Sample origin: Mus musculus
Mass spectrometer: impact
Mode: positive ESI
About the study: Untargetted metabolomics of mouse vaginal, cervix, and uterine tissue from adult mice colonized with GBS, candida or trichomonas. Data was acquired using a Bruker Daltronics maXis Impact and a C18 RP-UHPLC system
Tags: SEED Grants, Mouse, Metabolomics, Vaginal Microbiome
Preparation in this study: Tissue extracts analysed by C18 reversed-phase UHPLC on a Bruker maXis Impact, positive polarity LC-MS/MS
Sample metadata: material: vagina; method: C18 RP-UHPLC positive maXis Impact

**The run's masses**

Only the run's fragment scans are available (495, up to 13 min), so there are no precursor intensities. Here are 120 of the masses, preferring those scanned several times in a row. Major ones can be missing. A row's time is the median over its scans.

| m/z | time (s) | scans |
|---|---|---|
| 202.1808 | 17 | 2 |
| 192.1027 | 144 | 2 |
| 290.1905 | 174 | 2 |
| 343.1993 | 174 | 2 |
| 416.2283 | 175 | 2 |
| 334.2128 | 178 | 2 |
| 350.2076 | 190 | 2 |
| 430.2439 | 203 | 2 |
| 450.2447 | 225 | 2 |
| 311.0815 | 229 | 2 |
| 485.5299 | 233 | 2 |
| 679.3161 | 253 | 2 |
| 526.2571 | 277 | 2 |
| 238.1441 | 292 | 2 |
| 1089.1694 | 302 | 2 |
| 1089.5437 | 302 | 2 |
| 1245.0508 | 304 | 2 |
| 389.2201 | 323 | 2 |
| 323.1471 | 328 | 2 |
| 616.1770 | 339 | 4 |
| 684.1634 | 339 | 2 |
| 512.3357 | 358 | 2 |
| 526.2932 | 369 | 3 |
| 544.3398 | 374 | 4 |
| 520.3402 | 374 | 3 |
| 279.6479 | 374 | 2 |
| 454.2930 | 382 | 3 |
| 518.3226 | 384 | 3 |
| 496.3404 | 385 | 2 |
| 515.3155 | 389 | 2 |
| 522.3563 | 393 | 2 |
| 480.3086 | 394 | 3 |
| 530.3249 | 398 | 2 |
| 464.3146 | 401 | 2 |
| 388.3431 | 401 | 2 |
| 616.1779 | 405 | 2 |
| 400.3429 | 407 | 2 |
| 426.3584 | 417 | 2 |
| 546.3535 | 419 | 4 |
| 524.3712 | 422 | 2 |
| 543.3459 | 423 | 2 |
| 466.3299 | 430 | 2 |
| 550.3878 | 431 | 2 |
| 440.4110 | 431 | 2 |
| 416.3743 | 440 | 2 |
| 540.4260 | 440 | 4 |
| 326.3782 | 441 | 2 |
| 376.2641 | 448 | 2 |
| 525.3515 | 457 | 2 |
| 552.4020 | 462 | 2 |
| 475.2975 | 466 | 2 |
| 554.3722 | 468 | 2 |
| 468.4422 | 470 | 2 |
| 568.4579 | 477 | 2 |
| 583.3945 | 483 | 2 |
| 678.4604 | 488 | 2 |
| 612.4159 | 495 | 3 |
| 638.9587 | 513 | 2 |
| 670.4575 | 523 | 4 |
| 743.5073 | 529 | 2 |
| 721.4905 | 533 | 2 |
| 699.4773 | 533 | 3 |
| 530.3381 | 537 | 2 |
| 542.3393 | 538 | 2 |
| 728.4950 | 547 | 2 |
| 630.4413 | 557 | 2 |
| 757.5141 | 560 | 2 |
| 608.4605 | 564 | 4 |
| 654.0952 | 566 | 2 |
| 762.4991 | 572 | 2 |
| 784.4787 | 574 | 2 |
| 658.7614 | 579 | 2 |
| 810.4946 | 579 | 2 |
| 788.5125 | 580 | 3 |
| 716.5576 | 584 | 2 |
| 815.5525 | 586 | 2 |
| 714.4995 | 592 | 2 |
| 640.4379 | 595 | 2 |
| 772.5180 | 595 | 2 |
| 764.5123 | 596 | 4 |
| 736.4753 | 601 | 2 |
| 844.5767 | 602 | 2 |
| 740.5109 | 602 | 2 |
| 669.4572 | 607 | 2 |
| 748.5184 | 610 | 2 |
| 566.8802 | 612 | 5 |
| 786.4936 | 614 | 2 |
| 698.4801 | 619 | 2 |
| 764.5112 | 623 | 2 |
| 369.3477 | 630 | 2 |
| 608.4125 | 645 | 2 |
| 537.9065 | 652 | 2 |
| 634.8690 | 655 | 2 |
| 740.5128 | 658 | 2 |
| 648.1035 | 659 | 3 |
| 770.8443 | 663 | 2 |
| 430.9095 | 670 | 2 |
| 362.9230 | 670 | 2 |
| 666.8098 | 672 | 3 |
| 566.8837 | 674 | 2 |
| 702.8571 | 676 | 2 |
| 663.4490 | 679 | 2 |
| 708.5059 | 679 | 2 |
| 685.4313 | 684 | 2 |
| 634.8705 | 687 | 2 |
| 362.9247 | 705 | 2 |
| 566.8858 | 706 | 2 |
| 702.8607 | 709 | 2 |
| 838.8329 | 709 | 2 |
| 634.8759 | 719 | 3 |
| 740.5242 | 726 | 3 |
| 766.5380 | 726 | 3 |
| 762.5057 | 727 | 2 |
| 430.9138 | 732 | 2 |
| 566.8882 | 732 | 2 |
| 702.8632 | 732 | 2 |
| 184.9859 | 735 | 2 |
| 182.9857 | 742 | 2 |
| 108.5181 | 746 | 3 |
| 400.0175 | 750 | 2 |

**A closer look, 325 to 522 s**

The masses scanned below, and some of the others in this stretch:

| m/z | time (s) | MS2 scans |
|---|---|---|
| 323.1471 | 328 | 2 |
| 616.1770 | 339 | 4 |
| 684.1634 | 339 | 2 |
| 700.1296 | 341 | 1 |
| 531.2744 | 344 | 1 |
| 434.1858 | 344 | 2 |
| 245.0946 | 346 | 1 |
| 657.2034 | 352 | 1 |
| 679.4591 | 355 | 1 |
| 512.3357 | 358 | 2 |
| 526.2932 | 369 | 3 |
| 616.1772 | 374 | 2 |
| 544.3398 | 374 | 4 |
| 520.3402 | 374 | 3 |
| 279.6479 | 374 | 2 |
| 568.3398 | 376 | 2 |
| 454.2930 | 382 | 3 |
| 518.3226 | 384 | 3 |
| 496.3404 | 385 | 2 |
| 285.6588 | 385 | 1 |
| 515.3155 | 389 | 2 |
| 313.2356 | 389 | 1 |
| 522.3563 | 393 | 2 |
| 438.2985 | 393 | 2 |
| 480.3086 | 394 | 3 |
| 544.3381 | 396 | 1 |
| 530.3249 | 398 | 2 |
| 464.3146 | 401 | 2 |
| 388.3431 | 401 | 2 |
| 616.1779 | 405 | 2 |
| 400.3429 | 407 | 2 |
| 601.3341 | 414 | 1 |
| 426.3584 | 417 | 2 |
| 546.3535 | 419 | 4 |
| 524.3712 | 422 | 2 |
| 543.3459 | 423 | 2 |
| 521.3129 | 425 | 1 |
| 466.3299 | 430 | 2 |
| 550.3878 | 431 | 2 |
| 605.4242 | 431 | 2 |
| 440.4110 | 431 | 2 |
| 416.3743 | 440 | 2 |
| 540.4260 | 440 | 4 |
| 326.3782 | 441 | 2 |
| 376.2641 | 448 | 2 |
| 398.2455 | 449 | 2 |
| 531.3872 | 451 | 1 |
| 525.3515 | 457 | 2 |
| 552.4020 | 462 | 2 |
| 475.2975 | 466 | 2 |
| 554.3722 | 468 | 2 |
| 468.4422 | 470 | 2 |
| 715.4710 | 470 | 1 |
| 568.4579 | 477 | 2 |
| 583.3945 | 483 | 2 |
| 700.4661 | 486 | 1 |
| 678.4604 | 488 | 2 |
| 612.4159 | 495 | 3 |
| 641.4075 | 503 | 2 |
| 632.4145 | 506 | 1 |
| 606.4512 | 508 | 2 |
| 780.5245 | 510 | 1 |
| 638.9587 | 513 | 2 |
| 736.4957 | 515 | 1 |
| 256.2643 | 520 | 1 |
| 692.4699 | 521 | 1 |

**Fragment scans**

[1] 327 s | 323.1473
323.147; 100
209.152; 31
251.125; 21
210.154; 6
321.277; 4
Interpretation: Tentative composition C15H24NaO6+.
Candidates for C15H24O6 [M+Na]+, with the chance of each: 0.28 2-[2-(2-prop-2-enoyloxypropoxy)propoxy]propyl prop-2-enoate, C=CC(=O)OCC(C)OCC(C)OCC(C)OC(=O)C=C; 0.10 C=CC(=O)OC(C)COCC(C)OCC(C)OC(=O)C=C; 0.04 3-[3-(3-prop-2-enoyloxypropoxy)propoxy]propyl prop-2-enoate, C=CC(=O)OCCCOCCCOCCCOC(=O)C=C; 0.03 C=CC(=O)OCC(O)CCCCCC(O)COC(=O)C=C (in silico); 0.55 none of these
Assigned peaks: m/z 323.147 C15H24NaO6+ (precursor); m/z 209.152 C11H22NaO2+

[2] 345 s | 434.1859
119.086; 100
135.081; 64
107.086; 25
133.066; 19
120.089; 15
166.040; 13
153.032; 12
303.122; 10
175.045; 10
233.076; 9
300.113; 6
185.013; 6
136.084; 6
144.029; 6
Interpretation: By mass alone: 135.081 C9H11O+, 119.086 C9H11+, 107.086 C8H11+.

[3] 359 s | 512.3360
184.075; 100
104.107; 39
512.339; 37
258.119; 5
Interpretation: A weak lead: LPC 16:0;O, C24H50NO8P, [M+H]+.
Assigned peaks: m/z 512.339 C24H51NO8P+ (precursor); m/z 184.075 C5H15NO4P+; m/z 104.107 C5H14NO+

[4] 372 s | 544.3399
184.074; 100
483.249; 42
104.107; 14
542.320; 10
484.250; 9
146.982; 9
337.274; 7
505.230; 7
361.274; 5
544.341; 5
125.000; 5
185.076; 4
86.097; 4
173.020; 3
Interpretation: Likely the lipid LPC 20:4 (C28H50NO7P, [M+H]+).
Assigned peaks: m/z 544.341 C28H51NO7P+ (precursor); m/z 361.274 C23H37O3+; m/z 337.274 C21H37O3+; m/z 184.074 C5H15NO4P+; m/z 125.000 C2H6O4P+; m/z 104.107 C5H14NO+; m/z 86.097 C5H12N+

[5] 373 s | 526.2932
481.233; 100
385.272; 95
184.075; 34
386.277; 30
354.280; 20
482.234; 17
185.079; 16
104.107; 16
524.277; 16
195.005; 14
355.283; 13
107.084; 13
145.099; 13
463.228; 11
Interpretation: Composition C27H45NO7P+; not identified further. A better scan would help confirm this.

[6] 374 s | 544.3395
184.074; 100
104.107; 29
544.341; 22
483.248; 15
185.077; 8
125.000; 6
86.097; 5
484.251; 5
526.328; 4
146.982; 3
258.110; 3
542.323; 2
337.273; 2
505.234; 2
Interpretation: Likely the lipid LPC 20:4 (C28H50NO7P, [M+H]+).
Assigned peaks: m/z 544.341 C28H51NO7P+ (precursor); m/z 184.074 C5H15NO4P+; m/z 125.000 C2H6O4P+; m/z 104.107 C5H14NO+; m/z 86.097 C5H12N+

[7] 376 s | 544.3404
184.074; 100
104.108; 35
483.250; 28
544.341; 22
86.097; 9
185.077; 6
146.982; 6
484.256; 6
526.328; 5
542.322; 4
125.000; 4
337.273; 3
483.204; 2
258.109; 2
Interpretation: Likely the lipid LPC 20:4 (C28H50NO7P, [M+H]+).
Assigned peaks: m/z 544.341 C28H51NO7P+ (precursor); m/z 184.074 C5H15NO4P+; m/z 104.108 C5H14NO+; m/z 86.097 C5H12N+

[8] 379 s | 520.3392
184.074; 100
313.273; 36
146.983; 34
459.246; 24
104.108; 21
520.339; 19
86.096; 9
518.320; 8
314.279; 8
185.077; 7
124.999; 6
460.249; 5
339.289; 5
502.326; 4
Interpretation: A weak lead: LPC 18:2, C26H50NO7P, [M+H]+. A better scan would help confirm this.
Assigned peaks: m/z 520.339 C26H51NO7P+ (precursor); m/z 184.074 C5H15NO4P+; m/z 104.108 C5H14NO+; m/z 86.096 C5H12N+

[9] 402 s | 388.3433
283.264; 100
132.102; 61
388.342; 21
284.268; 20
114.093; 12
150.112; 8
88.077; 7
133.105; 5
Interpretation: Likely 2-[bis(2-hydroxyethyl)amino]ethyl hexadecanoate, CCCCCCCCCCCCCCCC(=O)OCCN(CCO)CCO or a close isomer (C22H45NO4, [M+H]+). Class: Fatty Acyls.
Assigned peaks: m/z 388.342 C22H46NO4+ (precursor); m/z 283.264 C18H35O2+; m/z 150.112 C6H16NO3+; m/z 132.102 C6H14NO2+; m/z 88.077 C4H10NO+

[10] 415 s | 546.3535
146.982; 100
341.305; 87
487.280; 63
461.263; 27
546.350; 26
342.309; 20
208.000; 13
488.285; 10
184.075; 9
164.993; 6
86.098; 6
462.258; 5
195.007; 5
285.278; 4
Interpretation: Likely the lipid LPC 18:0 (C26H54NO7P, [M+Na]+).
Assigned peaks: m/z 546.350 C26H54NNaO7P+ (precursor); m/z 487.280 C23H45NaO7P+ loss of C3H9N; m/z 341.305 C21H41O3+; m/z 164.993 C2H7NaO5P+; m/z 146.982 C2H5NaO4P+; m/z 86.098 C5H12N+

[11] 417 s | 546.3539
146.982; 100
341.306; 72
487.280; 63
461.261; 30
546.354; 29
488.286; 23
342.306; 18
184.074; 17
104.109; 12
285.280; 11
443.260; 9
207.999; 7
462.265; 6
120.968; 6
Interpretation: Likely the lipid LPC 18:0 (C26H54NO7P, [M+Na]+).
Assigned peaks: m/z 546.354 C26H54NNaO7P+ (precursor); m/z 487.280 C23H45NaO7P+ loss of C3H9N; m/z 341.306 C21H41O3+; m/z 285.280 C18H37O2+; m/z 207.999 C3H8NNaO6P+; m/z 146.982 C2H5NaO4P+

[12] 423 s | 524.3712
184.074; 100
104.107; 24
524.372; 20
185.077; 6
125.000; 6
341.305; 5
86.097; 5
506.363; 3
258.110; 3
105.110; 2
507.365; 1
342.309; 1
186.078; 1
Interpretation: Appears at about the same time as scan 10, and together they fit one molecule, C26H54NO7P, as [M+Na]+ there and [M+H]+ here. LPC 18:0, C26H54NO7P, [M+H]+; lysophosphatidylcholine by its class-specific fragments. The spectrum gives chain length, not branching or attachment site.
Assigned peaks: m/z 524.372 C26H55NO7P+ (precursor); m/z 341.305 C21H41O3+; m/z 184.074 C5H15NO4P+; m/z 125.000 C2H6O4P+; m/z 104.107 C5H14NO+; m/z 86.097 C5H12N+

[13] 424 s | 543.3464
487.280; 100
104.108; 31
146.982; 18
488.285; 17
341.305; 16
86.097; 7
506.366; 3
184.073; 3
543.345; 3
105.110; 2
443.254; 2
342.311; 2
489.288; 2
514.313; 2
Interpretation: By mass alone: 104.108 C5H14NO+, 86.097 C5H12N+. Often a marker: 104.108 (choline); isomers are possible.

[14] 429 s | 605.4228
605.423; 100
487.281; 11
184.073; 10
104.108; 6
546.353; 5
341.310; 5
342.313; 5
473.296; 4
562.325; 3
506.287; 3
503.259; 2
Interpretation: Mass differences fit C3H9N to 546.353. By mass alone: 104.108 C5H14NO+. Often a marker: 104.108 (choline); isomers are possible.

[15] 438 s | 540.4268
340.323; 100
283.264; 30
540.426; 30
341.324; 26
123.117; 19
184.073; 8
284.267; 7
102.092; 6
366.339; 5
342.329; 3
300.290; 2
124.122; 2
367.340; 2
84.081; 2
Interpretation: C31H58NO6+; most likely C31H57NO6 as [M+H]+. No structure assigned. Class: Fatty Acyls.
Candidates for C31H57NO6 [M+H]+, with the chance of each: 0.23 CCCCCCCCCCCCCCCC(=O)OCCN1C(C)(C)CC(OC(=O)CCC(=O)O)CC1(C)C (in silico); 0.77 none of these
Assigned peaks: m/z 540.426 C31H58NO6+ (precursor); m/z 366.339 C23H44NO2+; m/z 340.323 C21H42NO2+; m/z 283.264 C18H35O2+; m/z 123.117 C9H15+; m/z 102.092 C5H12NO+

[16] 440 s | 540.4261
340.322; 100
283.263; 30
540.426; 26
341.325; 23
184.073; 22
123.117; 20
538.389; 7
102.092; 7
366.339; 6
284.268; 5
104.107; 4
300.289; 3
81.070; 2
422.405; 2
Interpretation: C31H58NO6+; most likely C31H57NO6 as [M+H]+. No structure assigned. Class: Fatty Acyls. A better scan would help confirm this.
Candidates for C31H57NO6 [M+H]+, with the chance of each: 0.18 CCCCCCCCCCCCCCCC(=O)OCCN1C(C)(C)CC(OC(=O)CCC(=O)O)CC1(C)C (in silico); 0.82 none of these
Assigned peaks: m/z 540.426 C31H58NO6+ (precursor); m/z 366.339 C23H44NO2+; m/z 340.322 C21H42NO2+; m/z 283.263 C18H35O2+; m/z 123.117 C9H15+; m/z 104.107 C5H14NO+; m/z 102.092 C5H12NO+

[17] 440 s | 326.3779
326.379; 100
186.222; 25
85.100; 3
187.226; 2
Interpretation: [M]+ of C22H48N; a weak lead is Didecyl-dimethylammonium, CCCCCCCCCC[N+](C)(C)CCCCCCCCCC or something close to it. Class: Organonitrogen compounds.
Assigned peaks: m/z 326.379 C22H48N+ (precursor); m/z 186.222 C12H28N+

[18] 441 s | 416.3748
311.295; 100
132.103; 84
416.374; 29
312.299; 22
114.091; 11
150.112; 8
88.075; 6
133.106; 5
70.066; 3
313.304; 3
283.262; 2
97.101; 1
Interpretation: [M+H]+ of C24H49NO4; a weak lead is CCCCCCCCCCCCCCCCCC(=O)OCCN(CCO)CCO or something close to it. Class: Fatty Acyls.
Assigned peaks: m/z 416.374 C24H50NO4+ (precursor); m/z 311.295 C20H39O2+; m/z 132.103 C6H14NO2+; m/z 114.091 C6H12NO+

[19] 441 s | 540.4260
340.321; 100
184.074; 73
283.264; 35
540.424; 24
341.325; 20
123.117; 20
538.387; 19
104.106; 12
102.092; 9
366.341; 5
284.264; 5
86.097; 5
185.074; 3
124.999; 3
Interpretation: By mass alone: 123.117 C9H15+, 102.092 C5H12NO+, 86.097 C5H12N+.

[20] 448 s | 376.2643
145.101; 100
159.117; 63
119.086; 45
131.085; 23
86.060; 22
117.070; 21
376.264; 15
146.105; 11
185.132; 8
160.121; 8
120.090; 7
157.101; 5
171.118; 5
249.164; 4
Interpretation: C26H34NO+; most likely C26H33NO as [M+H]+. No structure assigned.
Assigned peaks: m/z 376.264 C26H34NO+ (precursor); m/z 249.164 C19H21+; m/z 171.118 C13H15+; m/z 159.117 C12H15+; m/z 157.101 C12H13+; m/z 145.101 C11H13+; m/z 131.085 C10H11+; m/z 119.086 C9H11+; m/z 117.070 C9H9+; m/z 86.060 C4H8NO+

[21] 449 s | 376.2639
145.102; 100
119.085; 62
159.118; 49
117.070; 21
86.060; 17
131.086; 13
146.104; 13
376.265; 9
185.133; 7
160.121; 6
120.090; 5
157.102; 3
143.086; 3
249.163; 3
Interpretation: C26H34NO+; most likely C26H33NO as [M+H]+. No structure assigned.
Assigned peaks: m/z 376.265 C26H34NO+ (precursor); m/z 185.133 C14H17+; m/z 159.118 C12H15+; m/z 145.102 C11H13+; m/z 131.086 C10H11+; m/z 119.085 C9H11+; m/z 117.070 C9H9+; m/z 86.060 C4H8NO+

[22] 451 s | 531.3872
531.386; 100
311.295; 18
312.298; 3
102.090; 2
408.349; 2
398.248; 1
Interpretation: C27H56NaO8+; most likely C27H56O8 as [M+Na]+. No structure assigned. Class: Organooxygen compounds. Another ion of the same compound would help confirm this.
Assigned peaks: m/z 531.386 C27H56NaO8+ (precursor); m/z 311.295 C20H39O2+

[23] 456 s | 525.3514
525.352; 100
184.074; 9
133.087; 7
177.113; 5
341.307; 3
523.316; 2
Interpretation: By mass alone: 133.087 C6H13O3+. Often a marker: 133.087 (polyethylene glycol unit); isomers are possible. Candidate ion formulas, none certain: C26H50N2NaO7+, score 0.26.

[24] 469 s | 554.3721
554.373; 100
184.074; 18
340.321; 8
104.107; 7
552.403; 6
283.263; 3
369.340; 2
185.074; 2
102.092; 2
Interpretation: By mass alone: 104.107 C5H14NO+, 102.092 C5H12NO+. Often a marker: 104.107 (choline); isomers are possible.

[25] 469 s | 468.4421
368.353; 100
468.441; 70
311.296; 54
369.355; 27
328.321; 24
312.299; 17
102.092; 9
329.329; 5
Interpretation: [M+H]+ of C29H57NO3; a weak lead is CCCCCCCCCCCCCCCCCC(=O)OCCN1C(C)(C)CC(O)CC1(C)C or something close to it. Class: Fatty Acyls.
Assigned peaks: m/z 468.441 C29H58NO3+ (precursor); m/z 368.353 C23H46NO2+; m/z 328.321 C20H42NO2+; m/z 311.296 C20H39O2+; m/z 102.092 C5H12NO+

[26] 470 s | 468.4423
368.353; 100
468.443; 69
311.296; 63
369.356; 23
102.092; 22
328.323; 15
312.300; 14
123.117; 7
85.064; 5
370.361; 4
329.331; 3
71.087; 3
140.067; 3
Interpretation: [M+H]+ of C29H57NO3; a weak lead is CCCCCCCCCCCCCCCCCC(=O)OCCN1C(C)(C)CC(O)CC1(C)C or something close to it. Class: Fatty Acyls.
Assigned peaks: m/z 468.443 C29H58NO3+ (precursor); m/z 368.353 C23H46NO2+; m/z 328.323 C20H42NO2+; m/z 311.296 C20H39O2+; m/z 123.117 C9H15+; m/z 102.092 C5H12NO+; m/z 85.064 C5H9O+

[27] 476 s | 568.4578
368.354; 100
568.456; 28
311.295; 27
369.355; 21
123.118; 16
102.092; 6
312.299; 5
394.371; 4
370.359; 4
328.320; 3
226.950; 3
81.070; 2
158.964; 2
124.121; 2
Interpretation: C33H62NO6+; most likely C33H61NO6 as [M+H]+. No structure assigned.
Candidates for C33H61NO6 [M+H]+, with the chance of each: 0.21 CCCCCCCCCCCCCCCCCC(=O)OCCN1C(C)(C)CC(OC(=O)CCC(=O)O)CC1(C)C (in silico); 0.79 none of these
Assigned peaks: m/z 568.456 C33H62NO6+ (precursor); m/z 368.354 C23H46NO2+; m/z 311.295 C20H39O2+; m/z 123.118 C9H15+; m/z 102.092 C5H12NO+

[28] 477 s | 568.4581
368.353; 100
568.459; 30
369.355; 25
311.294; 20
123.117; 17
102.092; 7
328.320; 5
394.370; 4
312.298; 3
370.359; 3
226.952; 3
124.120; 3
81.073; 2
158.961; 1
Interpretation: C33H62NO6+; most likely C33H61NO6 as [M+H]+. No structure assigned. A better scan would help confirm this.
Candidates for C33H61NO6 [M+H]+, with the chance of each: 0.18 CCCCCCCCCCCCCCCCCC(=O)OCCN1C(C)(C)CC(OC(=O)CCC(=O)O)CC1(C)C (in silico); 0.82 none of these
Assigned peaks: m/z 568.459 C33H62NO6+ (precursor); m/z 394.370 C25H48NO2+; m/z 368.353 C23H46NO2+; m/z 123.117 C9H15+; m/z 102.092 C5H12NO+

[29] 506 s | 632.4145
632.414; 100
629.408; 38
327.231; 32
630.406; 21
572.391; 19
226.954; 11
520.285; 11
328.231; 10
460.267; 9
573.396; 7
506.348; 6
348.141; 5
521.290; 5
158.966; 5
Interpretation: Tentative composition C34H59NNaO8+. A better scan would help confirm this.

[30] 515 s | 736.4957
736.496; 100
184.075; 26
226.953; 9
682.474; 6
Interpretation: Composition C41H71NO8P+; not identified further. Class: Glycerophospholipids. A better scan would help confirm this.
Assigned peaks: m/z 736.496 C41H71NO8P+ (precursor); m/z 184.075 C5H15NO4P+

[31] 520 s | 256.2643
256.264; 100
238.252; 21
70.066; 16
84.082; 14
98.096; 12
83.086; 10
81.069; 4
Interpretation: C16H34NO+; most likely C16H33NO as [M+H]+. No structure assigned.
Assigned peaks: m/z 256.264 C16H34NO+ (precursor); m/z 98.096 C6H12N+; m/z 84.082 C5H10N+; m/z 83.086 C6H11+; m/z 81.069 C6H9+; m/z 70.066 C4H8N+

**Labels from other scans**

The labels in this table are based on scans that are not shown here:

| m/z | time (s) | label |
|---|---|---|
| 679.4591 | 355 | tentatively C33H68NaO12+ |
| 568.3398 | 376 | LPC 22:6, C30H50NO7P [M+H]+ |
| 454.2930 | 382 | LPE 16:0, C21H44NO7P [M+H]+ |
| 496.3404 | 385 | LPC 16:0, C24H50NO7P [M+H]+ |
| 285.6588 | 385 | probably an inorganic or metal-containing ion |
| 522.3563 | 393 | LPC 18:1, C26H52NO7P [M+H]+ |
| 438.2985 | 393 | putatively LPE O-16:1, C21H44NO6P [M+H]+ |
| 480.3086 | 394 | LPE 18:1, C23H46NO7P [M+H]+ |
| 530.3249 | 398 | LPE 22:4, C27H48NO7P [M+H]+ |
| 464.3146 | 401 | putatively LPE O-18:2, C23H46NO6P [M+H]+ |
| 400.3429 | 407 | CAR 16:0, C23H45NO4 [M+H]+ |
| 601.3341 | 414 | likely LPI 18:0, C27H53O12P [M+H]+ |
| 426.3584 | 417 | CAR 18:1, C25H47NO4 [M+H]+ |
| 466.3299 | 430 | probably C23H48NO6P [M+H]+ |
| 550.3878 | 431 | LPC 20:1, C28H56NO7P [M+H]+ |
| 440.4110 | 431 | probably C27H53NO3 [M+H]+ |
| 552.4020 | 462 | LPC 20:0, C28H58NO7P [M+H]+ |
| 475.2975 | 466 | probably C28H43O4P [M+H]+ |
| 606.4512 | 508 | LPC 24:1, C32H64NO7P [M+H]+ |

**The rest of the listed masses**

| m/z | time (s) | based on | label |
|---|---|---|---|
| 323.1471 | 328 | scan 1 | tentatively C15H24NaO6+ |
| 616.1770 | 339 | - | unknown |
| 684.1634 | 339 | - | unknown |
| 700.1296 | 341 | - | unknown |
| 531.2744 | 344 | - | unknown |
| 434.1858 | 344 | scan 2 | unknown |
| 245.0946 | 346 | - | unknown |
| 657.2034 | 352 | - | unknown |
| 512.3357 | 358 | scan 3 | tentatively LPC 16:0;O, C24H50NO8P [M+H]+ |
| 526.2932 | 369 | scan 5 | probably C27H45NO7P+ |
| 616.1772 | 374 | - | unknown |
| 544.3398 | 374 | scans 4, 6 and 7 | likely LPC 20:4, C28H50NO7P [M+H]+ |
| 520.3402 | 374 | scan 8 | tentatively LPC 18:2, C26H50NO7P [M+H]+ |
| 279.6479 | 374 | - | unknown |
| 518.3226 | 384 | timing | probably [M+Na]+ of the molecule that gives 496.3404 (LPC 16:0) |
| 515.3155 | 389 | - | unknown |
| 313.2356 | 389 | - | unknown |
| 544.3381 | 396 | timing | probably [M+Na]+ of the molecule that gives 522.3563 (LPC 18:1) |
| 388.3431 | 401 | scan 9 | likely 2-[bis(2-hydroxyethyl)amino]ethyl hexadecanoate or an isomer, C22H45NO4 [M+H]+, usually a lab contaminant |
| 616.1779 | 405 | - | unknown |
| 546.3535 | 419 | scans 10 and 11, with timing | probably [M+Na]+ of the molecule that gives 524.3712 (LPC 18:0) |
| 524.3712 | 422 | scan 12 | LPC 18:0, C26H54NO7P [M+H]+ |
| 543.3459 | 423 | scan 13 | unknown |
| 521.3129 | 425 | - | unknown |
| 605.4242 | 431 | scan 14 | unknown |
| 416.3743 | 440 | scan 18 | tentatively CCCCCCCCCCCCCCCCCC(=O)OCCN(CCO)CCO or an isomer, C24H49NO4 [M+H]+, usually a lab contaminant |
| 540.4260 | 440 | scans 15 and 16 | probably C31H57NO6 [M+H]+ |
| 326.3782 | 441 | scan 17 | tentatively Didecyl-dimethylammonium or an isomer, C22H48N [M]+, usually a lab contaminant |
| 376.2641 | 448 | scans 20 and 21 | probably C26H33NO [M+H]+ |
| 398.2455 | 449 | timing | probably [M+Na]+ of the molecule that gives 376.2641 (C26H33NO) |
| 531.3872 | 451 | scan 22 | probably C27H56O8 [M+Na]+ |
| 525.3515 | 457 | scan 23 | unknown |
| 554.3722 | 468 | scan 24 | unknown |
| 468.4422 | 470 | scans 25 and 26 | tentatively CCCCCCCCCCCCCCCCCC(=O)OCCN1C(C)(C)CC(O)CC1(C)C or an isomer, C29H57NO3 [M+H]+, usually a lab contaminant |
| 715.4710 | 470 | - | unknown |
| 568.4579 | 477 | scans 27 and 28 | probably C33H61NO6 [M+H]+ |
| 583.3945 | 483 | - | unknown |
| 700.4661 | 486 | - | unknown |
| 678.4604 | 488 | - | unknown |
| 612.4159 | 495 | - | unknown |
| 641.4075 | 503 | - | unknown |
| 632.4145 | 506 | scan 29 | tentatively C34H59NNaO8+ |
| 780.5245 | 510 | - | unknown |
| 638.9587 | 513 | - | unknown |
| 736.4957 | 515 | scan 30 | probably C41H71NO8P+ |
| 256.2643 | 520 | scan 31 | probably C16H33NO [M+H]+ |
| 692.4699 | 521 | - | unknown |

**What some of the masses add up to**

- At 385 s, 2 masses probably come from one molecule, LPC 16:0 (C24H50NO7P): 496.3404 [M+H]+ and 518.3226 [M+Na]+.
- At 393 s, 2 masses probably come from one molecule, LPC 18:1 (C26H52NO7P): 522.3563 [M+H]+ and 544.3381 [M+Na]+.
- At 422 s, 2 masses probably come from one molecule, LPC 18:0 (C26H54NO7P): 524.3712 [M+H]+ and 546.3535 [M+Na]+.
- At 448 s, 2 masses probably come from one molecule, C26H33NO: 376.2641 [M+H]+ and 398.2455 [M+Na]+.